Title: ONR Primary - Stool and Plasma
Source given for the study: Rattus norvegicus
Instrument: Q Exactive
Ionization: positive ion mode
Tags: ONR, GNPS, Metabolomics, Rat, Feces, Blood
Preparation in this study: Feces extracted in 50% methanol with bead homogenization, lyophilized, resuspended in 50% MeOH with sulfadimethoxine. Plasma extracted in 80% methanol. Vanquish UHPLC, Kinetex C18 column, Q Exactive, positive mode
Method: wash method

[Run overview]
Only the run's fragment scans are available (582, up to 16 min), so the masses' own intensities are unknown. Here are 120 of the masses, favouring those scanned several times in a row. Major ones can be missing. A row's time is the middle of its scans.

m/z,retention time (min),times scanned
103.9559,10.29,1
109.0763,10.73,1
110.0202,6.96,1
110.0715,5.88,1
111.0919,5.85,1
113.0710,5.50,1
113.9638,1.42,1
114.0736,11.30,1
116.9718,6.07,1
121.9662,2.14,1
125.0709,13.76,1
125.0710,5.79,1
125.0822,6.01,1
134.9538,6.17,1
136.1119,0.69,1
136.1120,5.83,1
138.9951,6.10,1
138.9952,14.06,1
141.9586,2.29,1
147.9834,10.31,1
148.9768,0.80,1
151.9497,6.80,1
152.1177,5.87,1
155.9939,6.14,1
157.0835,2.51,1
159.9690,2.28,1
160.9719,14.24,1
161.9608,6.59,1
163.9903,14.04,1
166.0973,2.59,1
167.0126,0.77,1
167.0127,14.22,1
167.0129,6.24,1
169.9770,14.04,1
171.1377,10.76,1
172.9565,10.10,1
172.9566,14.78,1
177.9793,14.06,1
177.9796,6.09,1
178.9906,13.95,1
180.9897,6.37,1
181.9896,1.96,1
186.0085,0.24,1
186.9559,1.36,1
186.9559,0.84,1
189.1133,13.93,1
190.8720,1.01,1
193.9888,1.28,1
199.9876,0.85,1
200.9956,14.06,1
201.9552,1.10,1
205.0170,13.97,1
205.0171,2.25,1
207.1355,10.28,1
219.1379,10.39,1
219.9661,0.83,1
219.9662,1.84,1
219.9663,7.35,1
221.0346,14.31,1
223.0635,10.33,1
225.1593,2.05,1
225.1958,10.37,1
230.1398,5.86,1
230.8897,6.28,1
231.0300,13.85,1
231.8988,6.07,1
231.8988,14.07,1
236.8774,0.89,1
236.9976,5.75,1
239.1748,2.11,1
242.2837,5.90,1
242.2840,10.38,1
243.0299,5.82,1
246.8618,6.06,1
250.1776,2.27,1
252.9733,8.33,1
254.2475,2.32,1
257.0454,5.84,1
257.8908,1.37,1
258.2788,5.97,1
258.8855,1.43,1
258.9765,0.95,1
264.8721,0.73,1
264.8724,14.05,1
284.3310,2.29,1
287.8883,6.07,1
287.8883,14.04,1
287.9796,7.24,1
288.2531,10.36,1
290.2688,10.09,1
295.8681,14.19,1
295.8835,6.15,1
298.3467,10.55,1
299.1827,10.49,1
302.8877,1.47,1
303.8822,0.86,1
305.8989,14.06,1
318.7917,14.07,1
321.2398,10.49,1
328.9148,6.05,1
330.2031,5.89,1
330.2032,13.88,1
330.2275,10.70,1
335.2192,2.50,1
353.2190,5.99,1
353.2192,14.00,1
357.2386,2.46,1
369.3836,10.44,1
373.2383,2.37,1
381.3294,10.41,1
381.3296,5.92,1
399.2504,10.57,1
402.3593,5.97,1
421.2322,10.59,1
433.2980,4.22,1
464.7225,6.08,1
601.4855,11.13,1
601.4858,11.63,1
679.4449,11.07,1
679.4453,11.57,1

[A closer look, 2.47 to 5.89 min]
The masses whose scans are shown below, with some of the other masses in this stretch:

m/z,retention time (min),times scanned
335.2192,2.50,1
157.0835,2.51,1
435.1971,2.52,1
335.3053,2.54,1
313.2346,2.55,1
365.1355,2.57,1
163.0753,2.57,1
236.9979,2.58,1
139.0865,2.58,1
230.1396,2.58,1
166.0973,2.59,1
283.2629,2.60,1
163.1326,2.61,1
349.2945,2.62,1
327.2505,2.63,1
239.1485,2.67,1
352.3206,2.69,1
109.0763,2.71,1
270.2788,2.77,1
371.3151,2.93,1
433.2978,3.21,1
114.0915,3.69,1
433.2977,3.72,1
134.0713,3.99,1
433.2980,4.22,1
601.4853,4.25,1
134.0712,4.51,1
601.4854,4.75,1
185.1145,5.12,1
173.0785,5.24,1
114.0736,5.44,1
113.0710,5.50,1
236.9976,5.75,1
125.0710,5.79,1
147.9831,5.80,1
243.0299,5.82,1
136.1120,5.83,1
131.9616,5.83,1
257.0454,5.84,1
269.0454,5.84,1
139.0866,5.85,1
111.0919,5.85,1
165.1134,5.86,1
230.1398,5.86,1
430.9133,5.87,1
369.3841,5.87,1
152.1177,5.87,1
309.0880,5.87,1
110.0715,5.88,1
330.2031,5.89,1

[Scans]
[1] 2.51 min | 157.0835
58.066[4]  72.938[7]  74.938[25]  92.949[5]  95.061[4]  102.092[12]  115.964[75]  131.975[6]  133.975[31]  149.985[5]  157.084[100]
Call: No confident match or formula.

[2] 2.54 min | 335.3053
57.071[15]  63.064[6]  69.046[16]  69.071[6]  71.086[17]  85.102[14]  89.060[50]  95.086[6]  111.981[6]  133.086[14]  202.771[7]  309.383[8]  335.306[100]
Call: Unassigned.

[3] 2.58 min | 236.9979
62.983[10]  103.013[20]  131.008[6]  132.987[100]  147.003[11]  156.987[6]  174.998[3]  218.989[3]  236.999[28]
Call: Candidate ion formulas, none certain: C7H10O5PS+ 0.26.

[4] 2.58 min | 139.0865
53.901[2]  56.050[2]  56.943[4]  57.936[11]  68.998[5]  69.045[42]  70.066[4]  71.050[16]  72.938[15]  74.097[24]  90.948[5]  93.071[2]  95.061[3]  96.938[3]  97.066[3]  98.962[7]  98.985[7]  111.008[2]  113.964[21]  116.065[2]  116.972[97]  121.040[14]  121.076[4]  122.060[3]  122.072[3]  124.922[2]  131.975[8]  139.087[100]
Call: C7H11N2O+; most likely C7H10N2O as [M+H]+. No structure assigned.

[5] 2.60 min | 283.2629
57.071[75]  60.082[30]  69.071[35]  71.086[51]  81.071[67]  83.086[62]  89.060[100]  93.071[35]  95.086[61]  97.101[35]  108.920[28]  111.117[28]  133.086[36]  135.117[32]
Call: Ion formula C18H35O2+; adduct and structure open. Estimated probability 1.00.
Fragment ions: 57.071 = C4H9+ | 69.071 = C5H9+ | 71.086 = C5H11+ | 81.071 = C6H9+ | 83.086 = C6H11+ | 93.071 = C7H9+ | 95.086 = C7H11+ loss of C11H24O2 | 97.101 = C7H13+ loss of C11H22O2 | 111.117 = C8H15+ loss of C10H20O2 | 135.117 = C10H15+

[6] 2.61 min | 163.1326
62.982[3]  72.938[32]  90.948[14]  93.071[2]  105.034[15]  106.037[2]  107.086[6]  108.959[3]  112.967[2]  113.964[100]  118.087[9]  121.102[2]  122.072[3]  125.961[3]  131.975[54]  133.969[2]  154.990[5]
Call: Ion formula probably C8H19O3+. This spectrum alone may not be enough to confirm it. Much of the strong signal is not assigned to this ion.

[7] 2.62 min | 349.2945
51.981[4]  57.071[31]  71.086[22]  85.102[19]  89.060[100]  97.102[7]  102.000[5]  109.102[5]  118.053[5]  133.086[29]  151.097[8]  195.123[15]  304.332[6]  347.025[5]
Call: Likely 2-[2-[2-(2-undecoxyethoxy)ethoxy]ethoxy]ethanol, CCCCCCCCCCCOCCOCCOCCOCCO or a close isomer (C19H40O5, [M+H]+). Estimated probability 0.71. Likely class: Organooxygen compounds.
Fragment ions: 57.071 = C4H9+ | 71.086 = C5H11+ | 85.102 = C6H13+ | 97.102 = C7H13+ | 109.102 = C8H13+ | 151.097 = C6H15O4+ loss of C13H26O | 195.123 = C8H19O5+ loss of C11H22

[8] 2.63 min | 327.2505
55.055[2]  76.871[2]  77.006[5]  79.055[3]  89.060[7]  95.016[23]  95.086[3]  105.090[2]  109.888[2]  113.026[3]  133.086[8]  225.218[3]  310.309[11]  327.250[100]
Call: Ion formula C17H36NaO4+; adduct and structure open. Another ion of the same compound would help confirm this.

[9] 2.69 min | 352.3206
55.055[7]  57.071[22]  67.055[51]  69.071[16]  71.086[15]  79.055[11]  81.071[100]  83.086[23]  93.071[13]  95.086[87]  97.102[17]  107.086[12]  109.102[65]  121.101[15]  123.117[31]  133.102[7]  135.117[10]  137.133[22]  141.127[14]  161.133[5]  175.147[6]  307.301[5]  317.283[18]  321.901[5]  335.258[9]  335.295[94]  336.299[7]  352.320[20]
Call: C22H42NO2+; most likely C22H38O2 as [M+NH4]+. No structure assigned. Estimated probability 0.91.
Fragment ions: 55.055 = C4H7+ | 57.071 = C4H9+ | 67.055 = C5H7+ | 69.071 = C5H9+ | 71.086 = C5H11+ | 79.055 = C6H7+ | 81.071 = C6H9+ | 83.086 = C6H11+ | 93.071 = C7H9+ | 95.086 = C7H11+ | 97.102 = C7H13+ | 107.086 = C8H11+ | 109.102 = C8H13+ | 121.101 = C9H13+ | 123.117 = C9H15+ | 133.102 = C10H13+ | 135.117 = C10H15+ | 137.133 = C10H17+ | 141.127 = C9H17O+ | 161.133 = C12H17+ | 317.283 = C22H37O+ loss of H2O + NH3 | 335.295 = C22H39O2+ loss of NH3 | 352.320 = C22H42NO2+ precursor

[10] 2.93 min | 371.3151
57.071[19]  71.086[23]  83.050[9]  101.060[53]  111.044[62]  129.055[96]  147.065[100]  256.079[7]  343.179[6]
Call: [M+H]+ of Di(2-ethylhexyl) adipate (C22H42O4); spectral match. CCCCC(CC)COC(=O)CCCCC(=O)OCC(CC)CCCC No standard was run, so an isomer is possible.
Fragment ions: 57.071 = C4H9+ | 71.086 = C5H11+ | 83.050 = C5H7O+ | 101.060 = C5H9O2+ | 111.044 = C6H7O2+ | 129.055 = C6H9O3+ | 147.065 = C6H11O4+

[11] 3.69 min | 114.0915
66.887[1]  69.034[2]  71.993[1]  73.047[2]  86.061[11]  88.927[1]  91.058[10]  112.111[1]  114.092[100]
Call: Likely 1-Ethyl-2-pyrrolidinone, CCN1CCCC1=O (C6H11NO, [M+H]+). Estimated probability 0.77.
Fragment ions: 69.034 = C4H5O+ loss of C2H7N | 86.061 = C4H8NO+ loss of C2H4 | 114.092 = C6H12NO+ precursor
Chance of each structure for C6H11NO [M+H]+: 1-Ethyl-2-pyrrolidinone, CCN1CCCC1=O 0.77 | other 0.23

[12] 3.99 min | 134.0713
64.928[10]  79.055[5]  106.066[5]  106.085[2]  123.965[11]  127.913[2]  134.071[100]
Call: Ion formula C7H8N3+; adduct and structure open.

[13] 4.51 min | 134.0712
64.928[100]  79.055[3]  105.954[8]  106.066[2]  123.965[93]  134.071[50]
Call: Ion formula C7H8N3+; adduct and structure open. Much of the strong signal is not assigned to this ion.

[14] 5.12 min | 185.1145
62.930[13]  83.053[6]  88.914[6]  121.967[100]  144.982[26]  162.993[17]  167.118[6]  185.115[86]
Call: Reads as inorganic or metal-containing ion. Estimated probability 0.80.

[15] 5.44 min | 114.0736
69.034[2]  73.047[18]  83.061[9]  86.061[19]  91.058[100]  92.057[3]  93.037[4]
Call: No confident match or formula.

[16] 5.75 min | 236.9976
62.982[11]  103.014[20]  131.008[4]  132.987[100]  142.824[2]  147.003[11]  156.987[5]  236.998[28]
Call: Reads as inorganic or metal-containing ion. Estimated probability 0.80.

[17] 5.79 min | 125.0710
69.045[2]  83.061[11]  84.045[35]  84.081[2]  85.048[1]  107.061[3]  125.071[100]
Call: Ion formula C6H9N2O+; adduct and structure open. Estimated probability 1.00.
Fragment ions: 69.045 = C3H5N2+ loss of C3H4O | 83.061 = C4H7N2+ loss of C2H2O | 84.045 = C4H6NO+ loss of C2H3N | 107.061 = C6H7N2+ loss of H2O | 125.071 = C6H9N2O+ precursor

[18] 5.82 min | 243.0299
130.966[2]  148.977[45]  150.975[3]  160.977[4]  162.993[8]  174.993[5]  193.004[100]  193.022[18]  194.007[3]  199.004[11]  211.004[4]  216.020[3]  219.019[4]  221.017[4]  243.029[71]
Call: Reads as metal adduct ion. Estimated probability 0.58.

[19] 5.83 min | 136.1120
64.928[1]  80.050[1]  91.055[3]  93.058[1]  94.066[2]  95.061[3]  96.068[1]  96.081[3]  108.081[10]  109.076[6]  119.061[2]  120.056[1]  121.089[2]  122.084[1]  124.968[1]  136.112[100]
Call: Ion formula C9H14N+; adduct and structure open. Estimated probability 0.94.
Fragment ions: 80.050 = C5H6N+ loss of C4H8 | 91.055 = C7H7+ loss of C2H7N | 94.066 = C6H8N+ loss of C3H6 | 96.081 = C6H10N+ loss of C3H4 | 108.081 = C7H10N+ loss of C2H4 | 121.089 = C8H11N+• | 136.112 = C9H14N+ precursor

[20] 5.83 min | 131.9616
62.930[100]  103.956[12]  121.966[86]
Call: Reads as inorganic or metal-containing ion. Estimated probability 0.80.

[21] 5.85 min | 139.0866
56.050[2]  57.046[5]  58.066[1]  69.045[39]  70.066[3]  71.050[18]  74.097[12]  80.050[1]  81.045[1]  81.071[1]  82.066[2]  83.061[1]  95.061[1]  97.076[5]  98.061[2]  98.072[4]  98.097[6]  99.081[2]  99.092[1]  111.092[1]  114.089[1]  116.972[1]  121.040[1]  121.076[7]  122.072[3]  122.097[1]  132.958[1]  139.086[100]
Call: C7H11N2O+; most likely C7H10N2O as [M+H]+. No structure assigned. Estimated probability 0.96.
Fragment ions: 56.050 = C3H6N+ loss of C4H5NO | 57.046 = C2H5N2+ loss of C5H6O | 69.045 = C3H5N2+ loss of C4H6O | 70.066 = C4H8N+ loss of C3H3NO | 71.050 = C4H7O+ loss of C3H4N2 | 82.066 = C5H8N+ loss of C2H3NO | 97.076 = C5H9N2+ loss of C2H2O | 98.061 = C5H8NO+ loss of C2H3N | 121.076 = C7H9N2+ loss of H2O | 139.086 = C7H11N2O+ precursor

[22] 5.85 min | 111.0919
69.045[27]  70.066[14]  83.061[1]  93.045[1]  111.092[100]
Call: Ion formula probably C6H11N2+. Estimated probability 0.85.
Fragment ions: 69.045 = C3H5N2+ loss of C3H6 | 70.066 = C4H8N+ loss of C2H3N | 83.061 = C4H7N2+ loss of C2H4 | 111.092 = C6H11N2+ precursor

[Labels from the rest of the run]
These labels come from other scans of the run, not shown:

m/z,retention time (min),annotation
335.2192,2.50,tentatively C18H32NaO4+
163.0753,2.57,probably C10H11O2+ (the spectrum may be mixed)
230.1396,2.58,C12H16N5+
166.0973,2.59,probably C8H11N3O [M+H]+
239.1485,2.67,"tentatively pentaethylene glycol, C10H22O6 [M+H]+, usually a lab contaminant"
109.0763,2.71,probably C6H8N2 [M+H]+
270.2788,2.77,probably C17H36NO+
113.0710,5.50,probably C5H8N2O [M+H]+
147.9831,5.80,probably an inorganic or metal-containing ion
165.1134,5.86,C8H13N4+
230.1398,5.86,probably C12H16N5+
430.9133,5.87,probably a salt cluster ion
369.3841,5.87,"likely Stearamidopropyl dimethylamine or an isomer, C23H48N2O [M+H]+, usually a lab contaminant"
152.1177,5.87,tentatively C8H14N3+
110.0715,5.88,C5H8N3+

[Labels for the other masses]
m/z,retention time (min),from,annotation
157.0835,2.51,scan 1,no label
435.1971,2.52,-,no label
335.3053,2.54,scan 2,no label
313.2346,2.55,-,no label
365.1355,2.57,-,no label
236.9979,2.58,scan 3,no label
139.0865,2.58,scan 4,probably C7H10N2O [M+H]+
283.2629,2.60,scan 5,C18H35O2+
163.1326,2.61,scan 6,tentatively C8H19O3+ (the spectrum may be mixed)
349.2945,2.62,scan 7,"likely 2-[2-[2-(2-undecoxyethoxy)ethoxy]ethoxy]ethanol or an isomer, C19H40O5 [M+H]+, usually a lab contaminant"
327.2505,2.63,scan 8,probably C17H36NaO4+
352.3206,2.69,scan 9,probably C22H38O2 [M+NH4]+
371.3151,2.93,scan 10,"putatively Di(2-ethylhexyl) adipate, C22H42O4 [M+H]+, usually a lab contaminant"
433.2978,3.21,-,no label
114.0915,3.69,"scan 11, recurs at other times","likely 1-Ethyl-2-pyrrolidinone, C6H11NO [M+H]+, usually a lab contaminant (perhaps background, or a peak's tail)"
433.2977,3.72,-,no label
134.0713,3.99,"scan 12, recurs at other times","probably C7H8N3+ (perhaps background, or a peak's tail)"
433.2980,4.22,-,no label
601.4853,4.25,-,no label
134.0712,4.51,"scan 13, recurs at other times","probably C7H8N3+ (the spectrum may be mixed) (perhaps background, or a peak's tail)"
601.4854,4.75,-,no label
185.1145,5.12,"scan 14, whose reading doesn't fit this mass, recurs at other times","no label (perhaps background, or a peak's tail)"
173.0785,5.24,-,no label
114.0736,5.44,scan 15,no label
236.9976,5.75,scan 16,probably an inorganic or metal-containing ion
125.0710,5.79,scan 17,C6H9N2O+
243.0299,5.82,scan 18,probably a metal adduct ion
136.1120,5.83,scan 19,C9H14N+
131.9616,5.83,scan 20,probably an inorganic or metal-containing ion
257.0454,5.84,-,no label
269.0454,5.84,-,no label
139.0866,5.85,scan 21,probably C7H10N2O [M+H]+
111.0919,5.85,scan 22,tentatively C6H11N2+
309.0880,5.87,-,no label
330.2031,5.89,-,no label